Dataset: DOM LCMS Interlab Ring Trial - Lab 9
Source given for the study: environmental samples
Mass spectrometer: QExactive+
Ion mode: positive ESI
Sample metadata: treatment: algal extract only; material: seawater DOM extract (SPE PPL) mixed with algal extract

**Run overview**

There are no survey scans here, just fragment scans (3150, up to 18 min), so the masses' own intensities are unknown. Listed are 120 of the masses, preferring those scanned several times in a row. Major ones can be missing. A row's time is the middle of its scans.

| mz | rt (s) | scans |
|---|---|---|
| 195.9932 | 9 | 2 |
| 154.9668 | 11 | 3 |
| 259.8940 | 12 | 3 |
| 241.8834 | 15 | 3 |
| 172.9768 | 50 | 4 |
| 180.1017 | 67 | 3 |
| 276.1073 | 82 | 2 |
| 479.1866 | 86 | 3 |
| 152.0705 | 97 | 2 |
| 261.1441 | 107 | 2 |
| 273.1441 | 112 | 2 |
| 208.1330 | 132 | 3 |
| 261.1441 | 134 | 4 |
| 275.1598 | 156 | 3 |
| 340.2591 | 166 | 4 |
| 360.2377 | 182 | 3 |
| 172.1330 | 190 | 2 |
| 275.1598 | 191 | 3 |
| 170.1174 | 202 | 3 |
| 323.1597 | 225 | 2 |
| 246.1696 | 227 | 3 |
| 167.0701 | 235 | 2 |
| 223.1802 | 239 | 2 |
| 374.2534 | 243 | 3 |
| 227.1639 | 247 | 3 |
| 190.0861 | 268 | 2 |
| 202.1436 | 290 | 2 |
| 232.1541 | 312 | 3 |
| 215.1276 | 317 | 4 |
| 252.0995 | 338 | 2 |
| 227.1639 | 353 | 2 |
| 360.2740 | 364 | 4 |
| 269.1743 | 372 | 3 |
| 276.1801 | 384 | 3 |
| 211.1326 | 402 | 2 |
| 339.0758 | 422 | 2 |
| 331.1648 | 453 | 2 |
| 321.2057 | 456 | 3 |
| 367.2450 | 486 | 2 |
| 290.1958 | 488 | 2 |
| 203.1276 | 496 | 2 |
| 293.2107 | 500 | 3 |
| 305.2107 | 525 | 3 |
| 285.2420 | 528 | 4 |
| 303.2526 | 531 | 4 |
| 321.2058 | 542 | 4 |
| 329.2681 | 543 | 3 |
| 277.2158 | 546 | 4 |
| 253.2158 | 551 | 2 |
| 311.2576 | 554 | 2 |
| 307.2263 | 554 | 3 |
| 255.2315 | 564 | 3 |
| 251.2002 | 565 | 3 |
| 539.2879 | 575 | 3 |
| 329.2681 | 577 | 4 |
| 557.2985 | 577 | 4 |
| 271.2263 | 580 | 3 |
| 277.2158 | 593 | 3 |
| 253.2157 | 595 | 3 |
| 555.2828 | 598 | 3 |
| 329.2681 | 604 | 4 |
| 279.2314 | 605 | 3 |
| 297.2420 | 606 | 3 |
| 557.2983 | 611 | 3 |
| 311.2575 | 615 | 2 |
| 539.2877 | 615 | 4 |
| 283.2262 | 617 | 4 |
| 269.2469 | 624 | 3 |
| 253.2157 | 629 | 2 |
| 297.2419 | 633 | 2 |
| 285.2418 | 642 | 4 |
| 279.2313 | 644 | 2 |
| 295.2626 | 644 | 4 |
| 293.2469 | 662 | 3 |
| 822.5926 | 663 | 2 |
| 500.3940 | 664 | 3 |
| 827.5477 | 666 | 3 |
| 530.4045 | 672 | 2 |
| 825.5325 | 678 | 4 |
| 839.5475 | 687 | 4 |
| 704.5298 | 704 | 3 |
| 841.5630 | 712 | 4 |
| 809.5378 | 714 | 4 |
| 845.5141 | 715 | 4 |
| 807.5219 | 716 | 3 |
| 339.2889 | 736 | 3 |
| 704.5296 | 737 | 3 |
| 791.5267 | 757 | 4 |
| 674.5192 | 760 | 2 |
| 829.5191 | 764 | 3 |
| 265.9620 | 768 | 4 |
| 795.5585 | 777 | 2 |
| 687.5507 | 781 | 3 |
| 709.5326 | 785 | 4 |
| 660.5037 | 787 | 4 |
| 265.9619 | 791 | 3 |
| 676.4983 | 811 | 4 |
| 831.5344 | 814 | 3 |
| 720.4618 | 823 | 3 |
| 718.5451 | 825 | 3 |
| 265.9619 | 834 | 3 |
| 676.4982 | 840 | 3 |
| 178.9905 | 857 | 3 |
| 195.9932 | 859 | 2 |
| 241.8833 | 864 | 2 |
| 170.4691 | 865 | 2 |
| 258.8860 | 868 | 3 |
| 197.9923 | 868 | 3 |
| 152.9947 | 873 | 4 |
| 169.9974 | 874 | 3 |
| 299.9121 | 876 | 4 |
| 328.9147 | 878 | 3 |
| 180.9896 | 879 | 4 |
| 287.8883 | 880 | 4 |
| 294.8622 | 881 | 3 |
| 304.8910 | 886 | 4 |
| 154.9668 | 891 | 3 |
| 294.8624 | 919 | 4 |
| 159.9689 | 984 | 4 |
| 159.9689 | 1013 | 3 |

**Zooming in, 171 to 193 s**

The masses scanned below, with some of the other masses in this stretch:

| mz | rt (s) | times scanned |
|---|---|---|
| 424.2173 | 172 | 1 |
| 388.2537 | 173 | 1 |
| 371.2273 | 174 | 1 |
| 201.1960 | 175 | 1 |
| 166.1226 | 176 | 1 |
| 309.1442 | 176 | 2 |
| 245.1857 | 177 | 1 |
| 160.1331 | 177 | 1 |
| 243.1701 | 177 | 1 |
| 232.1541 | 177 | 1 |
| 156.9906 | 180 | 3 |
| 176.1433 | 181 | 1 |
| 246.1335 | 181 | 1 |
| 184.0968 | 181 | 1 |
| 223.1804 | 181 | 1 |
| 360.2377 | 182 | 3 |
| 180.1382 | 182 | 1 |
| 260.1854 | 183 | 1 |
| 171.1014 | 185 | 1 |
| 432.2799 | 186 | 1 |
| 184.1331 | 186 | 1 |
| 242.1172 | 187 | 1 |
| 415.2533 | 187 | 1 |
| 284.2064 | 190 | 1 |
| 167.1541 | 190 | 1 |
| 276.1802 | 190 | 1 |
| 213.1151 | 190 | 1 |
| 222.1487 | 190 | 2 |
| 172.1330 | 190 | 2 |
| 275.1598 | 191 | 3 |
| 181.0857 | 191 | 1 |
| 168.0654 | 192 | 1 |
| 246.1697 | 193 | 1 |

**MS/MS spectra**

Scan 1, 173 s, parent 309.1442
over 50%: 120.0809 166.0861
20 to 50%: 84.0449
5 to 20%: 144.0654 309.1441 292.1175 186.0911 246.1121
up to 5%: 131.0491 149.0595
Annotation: Ion C15H21N2O5+, likely [M+H]+ of C15H20N2O5; structure open. Estimated probability 0.99. Class: Carboxylic acids and derivatives.
Fragment ions: 84.0449: C4H6NO+; 120.0809: C8H10N+; 131.0491: C9H7O+; 144.0654: C6H10NO3+; 149.0595: C9H9O2+; 166.0861: C9H12NO2+; 186.0911: C12H12NO+; 246.1121: C14H16NO3+ loss of CH5NO2; 292.1175: C15H18NO5+ loss of NH3; 309.1441: precursor
Chance of each structure for C15H20N2O5 [M+H]+: COC(=O)C(N)CCC(=O)NC(Cc1ccccc1)C(=O)O (in silico): 0.16; other: 0.84

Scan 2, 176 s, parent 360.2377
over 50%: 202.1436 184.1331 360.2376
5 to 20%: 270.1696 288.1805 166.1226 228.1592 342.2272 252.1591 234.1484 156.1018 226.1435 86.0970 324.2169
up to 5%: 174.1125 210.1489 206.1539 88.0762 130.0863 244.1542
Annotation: Ion C18H34NO6+, likely [M+H]+ of C18H33NO6; structure open. Estimated probability 0.92.
Fragment ions: 86.0970: C5H12N+; 88.0762: C4H10NO+; 130.0863: C6H12NO2+; 156.1018: C8H14NO2+; 166.1226: C10H16NO+; 174.1125: C8H16NO3+; 184.1331: C10H18NO2+; 202.1436: C10H20NO3+; 210.1489: C12H20NO2+; 226.1435: C12H20NO3+; 228.1592: C12H22NO3+; 244.1542: C12H22NO4+; 270.1696: C14H24NO4+ loss of C4H10O2; 288.1805: C14H26NO5+ loss of C4H8O; 324.2169: C18H30NO4+ loss of 2 H2O; 342.2272: C18H32NO5+ loss of H2O; 360.2376: precursor

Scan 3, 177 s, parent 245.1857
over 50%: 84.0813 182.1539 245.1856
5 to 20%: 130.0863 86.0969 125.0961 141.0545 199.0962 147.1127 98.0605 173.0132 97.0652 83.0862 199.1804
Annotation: Ion C12H25N2O3+, likely [M+H]+ of C12H24N2O3; structure open. Estimated probability 0.94. Class: Carboxylic acids and derivatives.
Fragment ions: 83.0862: C6H11+; 84.0813: C5H10N+; 86.0969: C5H12N+; 97.0652: C6H9O+; 98.0605: C5H8NO+; 125.0961: C8H13O+; 130.0863: C6H12NO2+; 147.1127: C6H15N2O2+ loss of C6H10O; 182.1539: C11H20NO+ loss of CH5NO2; 199.1804: C11H23N2O+ loss of CH2O2; 245.1856: precursor
Chance of each structure for C12H24N2O3 [M+H]+: 2-amino-6-(hexanoylamino)hexanoic acid, CCCCCC(=O)NCCCCC(N)C(=O)O: 0.19; 6-amino-2-(hexanoylamino)hexanoic acid, CCCCCC(=O)NC(CCCCN)C(=O)O: 0.14; other: 0.67

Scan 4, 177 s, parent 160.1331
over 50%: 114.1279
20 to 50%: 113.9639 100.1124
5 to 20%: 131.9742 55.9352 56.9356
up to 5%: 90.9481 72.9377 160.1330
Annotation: Ion formula C8H18NO2+; adduct and structure open. Estimated probability 1.00. Class: Carboxylic acids and derivatives.
Fragment ions: 100.1124: C6H14N+ loss of C2H4O2; 114.1279: C7H16N+ loss of CH2O2; 160.1330: precursor

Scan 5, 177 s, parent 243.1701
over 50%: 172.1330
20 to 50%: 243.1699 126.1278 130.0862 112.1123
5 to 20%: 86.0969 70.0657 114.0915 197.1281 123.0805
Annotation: Ion C12H23N2O3+, likely [M+H]+ of C12H22N2O3; structure open. Estimated probability 0.87. Class: Carboxylic acids and derivatives.
Fragment ions: 70.0657: C4H8N+; 86.0969: C5H12N+; 112.1123: C7H14N+; 114.0915: C6H12NO+; 123.0805: C8H11O+; 126.1278: C8H16N+; 130.0862: C6H12NO2+; 172.1330: C9H18NO2+ loss of C3H5NO; 197.1281: C10H17N2O2+ loss of C2H6O; 243.1699: precursor

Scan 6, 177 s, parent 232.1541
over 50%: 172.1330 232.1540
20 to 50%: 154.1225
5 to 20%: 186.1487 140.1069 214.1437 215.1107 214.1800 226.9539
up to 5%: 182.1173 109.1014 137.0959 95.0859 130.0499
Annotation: Ion formula C11H22NO4+; adduct and structure open. Estimated probability 1.00. Class: Carboxylic acids and derivatives.
Fragment ions: 95.0859: C7H11+; 109.1014: C8H13+; 130.0499: C5H8NO3+; 137.0959: C9H13O+; 140.1069: C8H14NO+ loss of C3H8O3; 154.1225: C9H16NO+ loss of C2H6O3; 172.1330: C9H18NO2+ loss of C2H4O2; 182.1173: C10H16NO2+; 186.1487: C10H20NO2+ loss of CH2O2; 214.1437: C11H20NO3+ loss of H2O; 232.1540: precursor

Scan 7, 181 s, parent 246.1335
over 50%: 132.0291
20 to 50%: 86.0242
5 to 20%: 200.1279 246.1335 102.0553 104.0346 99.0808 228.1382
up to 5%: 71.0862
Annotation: Ion C11H20NO5+, likely [M+H]+ of C11H19NO5; structure open. Estimated probability 0.97. Class: Carboxylic acids and derivatives.
Fragment ions: 71.0862: C5H11+; 86.0242: C3H4NO2+; 99.0808: C6H11O+; 102.0553: C4H8NO2+; 104.0346: C3H6NO3+; 132.0291: C4H6NO4+; 200.1279: C10H18NO3+ loss of CH2O2; 246.1335: precursor
Chance of each structure for C11H19NO5 [M+H]+: CCCCCC(=O)CC(NCC(=O)O)C(=O)O (in silico): 0.20; other: 0.80

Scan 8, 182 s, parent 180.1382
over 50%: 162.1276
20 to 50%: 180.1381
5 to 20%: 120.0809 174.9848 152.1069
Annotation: Ion formula C11H18NO+; adduct and structure open. Estimated probability 1.00.
Fragment ions: 120.0809: C8H10N+ loss of C3H8O; 152.1069: C9H14NO+ loss of C2H4; 162.1276: C11H16N+ loss of H2O; 180.1381: precursor

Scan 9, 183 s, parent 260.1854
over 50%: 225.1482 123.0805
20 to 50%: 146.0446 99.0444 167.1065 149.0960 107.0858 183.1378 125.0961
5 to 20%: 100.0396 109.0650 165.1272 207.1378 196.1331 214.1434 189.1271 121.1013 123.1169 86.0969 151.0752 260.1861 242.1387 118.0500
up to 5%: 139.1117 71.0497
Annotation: Ion formula C13H26NO4+; adduct and structure open. Estimated probability 0.99.
Fragment ions: 71.0497: C4H7O+; 99.0444: C5H7O2+; 107.0858: C8H11+; 109.0650: C7H9O+; 121.1013: C9H13+; 123.0805: C8H11O+; 123.1169: C9H15+; 125.0961: C8H13O+; 139.1117: C9H15O+; 149.0960: C10H13O+; 165.1272: C11H17O+; 167.1065: C10H15O2+; 183.1378: C11H19O2+ loss of C2H7NO2; 189.1271: C13H17O+; 196.1331: C11H18NO2+; 207.1378: C13H19O2+ loss of 2 H2O + NH3; 214.1434: C11H20NO3+ loss of C2H6O; 225.1482: C13H21O3+ loss of H2O + NH3; 260.1861: precursor

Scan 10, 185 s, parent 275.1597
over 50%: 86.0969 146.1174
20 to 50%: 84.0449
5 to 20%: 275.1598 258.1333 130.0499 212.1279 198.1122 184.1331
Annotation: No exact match. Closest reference: gamma-Glutamylleucine, CC(C)CC(NC(=O)CCC(N)C(=O)O)C(=O)O ([M+H]+ 261.1445), shifted by +14.0157 (+CH2). 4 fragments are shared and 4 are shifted. Ion C12H23N2O5+, neutral C12H22N2O5. Probably one more CH2 (methylated form or homolog); the site is not known.
Fragment ions: 84.0449: C4H6NO+; 86.0969: C5H12N+; 130.0499: C5H8NO3+; 146.1174: C7H16NO2+; 184.1331: C10H18NO2+ loss of C2H5NO3; 198.1122: C10H16NO3+ loss of C2H7NO2; 212.1279: C11H18NO3+ loss of CH5NO2; 258.1333: C12H20NO5+ loss of NH3; 275.1598: precursor

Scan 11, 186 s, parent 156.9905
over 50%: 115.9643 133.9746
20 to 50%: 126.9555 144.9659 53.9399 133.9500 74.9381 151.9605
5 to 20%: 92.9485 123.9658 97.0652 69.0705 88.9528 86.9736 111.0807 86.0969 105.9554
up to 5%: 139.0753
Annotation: Likely inorganic or metal-containing ion. Estimated probability 0.80.

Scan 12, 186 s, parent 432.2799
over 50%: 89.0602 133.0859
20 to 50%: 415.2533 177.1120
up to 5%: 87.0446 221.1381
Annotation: [M+NH4]+ of C18H38O10, probably Nonaethylene glycol, OCCOCCOCCOCCOCCOCCOCCOCCOCCO. Estimated probability 0.88. Class: Organooxygen compounds.
Fragment ions: 87.0446: C4H7O2+; 89.0602: C4H9O2+ from *CCOCCO; 133.0859: C6H13O3+ from *CCOCCOCCO; 177.1120: C8H17O4+ from *CCOCCOCCOCCO; 221.1381: C10H21O5+ from *CCOCCOCCOCCOCCO; 415.2533: C18H39O10+ loss of NH3
Chance of each structure for C18H38O10 [M+NH4]+: Nonaethylene glycol, OCCOCCOCCOCCOCCOCCOCCOCCOCCO: 0.88; other: 0.12

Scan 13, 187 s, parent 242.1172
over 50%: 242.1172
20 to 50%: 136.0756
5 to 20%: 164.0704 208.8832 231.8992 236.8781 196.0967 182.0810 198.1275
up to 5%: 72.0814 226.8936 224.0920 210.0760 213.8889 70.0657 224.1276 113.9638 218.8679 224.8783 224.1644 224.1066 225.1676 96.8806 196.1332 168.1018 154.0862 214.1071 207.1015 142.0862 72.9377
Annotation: Tentative composition C15H16NO2+.

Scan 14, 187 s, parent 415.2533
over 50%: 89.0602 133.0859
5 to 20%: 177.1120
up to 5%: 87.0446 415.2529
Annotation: Elutes with scan 12, and together they fit one molecule, C18H38O10, as [M+NH4]+ there and [M+H]+ here. Nonaethylene glycol, OCCOCCOCCOCCOCCOCCOCCOCCOCCO; C18H38O10, [M+H]+. No standard was run. Estimated probability 0.92. Class: Organooxygen compounds.
Fragment ions: 87.0446: C4H7O2+; 89.0602: C4H9O2+ from *CCOCCO; 133.0859: C6H13O3+ from *CCOCCOCCO; 177.1120: C8H17O4+ from *CCOCCOCCOCCO; 415.2529: precursor
Chance of each structure for C18H38O10 [M+H]+: Nonaethylene glycol, OCCOCCOCCOCCOCCOCCOCCOCCOCCO: 0.92; other: 0.08

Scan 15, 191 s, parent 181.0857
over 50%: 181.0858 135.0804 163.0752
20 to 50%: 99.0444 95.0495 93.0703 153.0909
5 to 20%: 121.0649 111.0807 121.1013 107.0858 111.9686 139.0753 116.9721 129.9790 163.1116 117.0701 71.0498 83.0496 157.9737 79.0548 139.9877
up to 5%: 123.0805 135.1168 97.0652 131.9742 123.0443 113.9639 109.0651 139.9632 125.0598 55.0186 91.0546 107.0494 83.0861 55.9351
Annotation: Ion formula C10H13O3+; adduct and structure open. May be an in-source fragment. Estimated probability 1.00.
Fragment ions: 55.0186: C3H3O+; 71.0498: C4H7O+; 79.0548: C6H7+; 83.0496: C5H7O+ loss of C5H6O2; 83.0861: C6H11+ loss of C4H2O3; 91.0546: C7H7+ loss of C3H6O3; 93.0703: C7H9+ loss of C3H4O3; 95.0495: C6H7O+ loss of C4H6O2; 97.0652: C6H9O+ loss of C4H4O2; 99.0444: C5H7O2+ loss of C5H6O; 107.0494: C7H7O+ loss of C3H6O2; 107.0858: C8H11+ loss of C2H2O3; 109.0651: C7H9O+ loss of C3H4O2; 111.0807: C7H11O+ loss of C3H2O2; 117.0701: C9H9+ loss of CH2O2 + H2O; 121.0649: C8H9O+ loss of C2H4O2; 123.0443: C7H7O2+ loss of C3H6O; 123.0805: C8H11O+ loss of C2H2O2; 125.0598: C7H9O2+ loss of C3H4O; 135.0804: C9H11O+ loss of CH2O2; 139.0753: C8H11O2+ loss of C2H2O; 153.0909: C9H13O2+ loss of CO; 163.0752: C10H11O2+ loss of H2O; 181.0858: precursor

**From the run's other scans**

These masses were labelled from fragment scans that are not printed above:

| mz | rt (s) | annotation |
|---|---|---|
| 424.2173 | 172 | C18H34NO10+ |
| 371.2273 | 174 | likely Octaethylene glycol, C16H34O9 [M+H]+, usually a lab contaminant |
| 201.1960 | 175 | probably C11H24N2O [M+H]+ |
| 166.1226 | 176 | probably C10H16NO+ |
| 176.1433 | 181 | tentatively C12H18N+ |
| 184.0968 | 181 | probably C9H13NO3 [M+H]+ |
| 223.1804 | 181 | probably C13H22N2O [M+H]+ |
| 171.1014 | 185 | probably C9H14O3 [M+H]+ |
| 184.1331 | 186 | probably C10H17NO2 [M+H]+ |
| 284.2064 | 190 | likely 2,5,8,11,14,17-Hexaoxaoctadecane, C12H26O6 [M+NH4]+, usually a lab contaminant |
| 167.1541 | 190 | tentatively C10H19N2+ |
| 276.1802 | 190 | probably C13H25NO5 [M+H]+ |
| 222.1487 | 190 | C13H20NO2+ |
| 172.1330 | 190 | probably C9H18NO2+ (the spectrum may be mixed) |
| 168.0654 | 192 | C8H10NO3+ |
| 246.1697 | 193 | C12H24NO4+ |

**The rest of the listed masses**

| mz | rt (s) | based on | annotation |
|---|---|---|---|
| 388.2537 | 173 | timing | probably [M+NH4]+ of the molecule that gives 371.2273 (likely Octaethylene glycol), usually a lab contaminant |
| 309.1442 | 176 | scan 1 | probably C15H20N2O5 [M+H]+ |
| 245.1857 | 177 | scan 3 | probably C12H24N2O3 [M+H]+ |
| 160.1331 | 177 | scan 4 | C8H18NO2+ |
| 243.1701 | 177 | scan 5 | probably C12H22N2O3 [M+H]+ |
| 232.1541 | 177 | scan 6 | C11H22NO4+ |
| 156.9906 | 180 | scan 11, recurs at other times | probably an inorganic or metal-containing ion (perhaps background, or a peak's tail) |
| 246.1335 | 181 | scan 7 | probably C11H19NO5 [M+H]+ |
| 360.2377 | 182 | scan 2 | probably C18H33NO6 [M+H]+ |
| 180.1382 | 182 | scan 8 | C11H18NO+ |
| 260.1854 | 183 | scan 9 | C13H26NO4+ |
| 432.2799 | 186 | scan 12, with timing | probably [M+NH4]+ of the molecule that gives 415.2533 (Nonaethylene glycol), usually a lab contaminant |
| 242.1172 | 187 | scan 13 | tentatively C15H16NO2+ |
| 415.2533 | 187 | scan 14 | Nonaethylene glycol, C18H38O10 [M+H]+, usually a lab contaminant |
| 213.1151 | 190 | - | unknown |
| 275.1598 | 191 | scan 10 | probably C12H22N2O5 [M+H]+ |
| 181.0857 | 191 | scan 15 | C10H13O3+ |

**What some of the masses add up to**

- At 174 s, 2 masses probably come from one molecule, likely Octaethylene glycol (C16H34O9), usually a lab contaminant: 371.2273 [M+H]+ and 388.2537 [M+NH4]+.
- At 187 s, 2 masses probably come from one molecule, Nonaethylene glycol (C18H38O10), usually a lab contaminant: 415.2533 [M+H]+ and 432.2799 [M+NH4]+.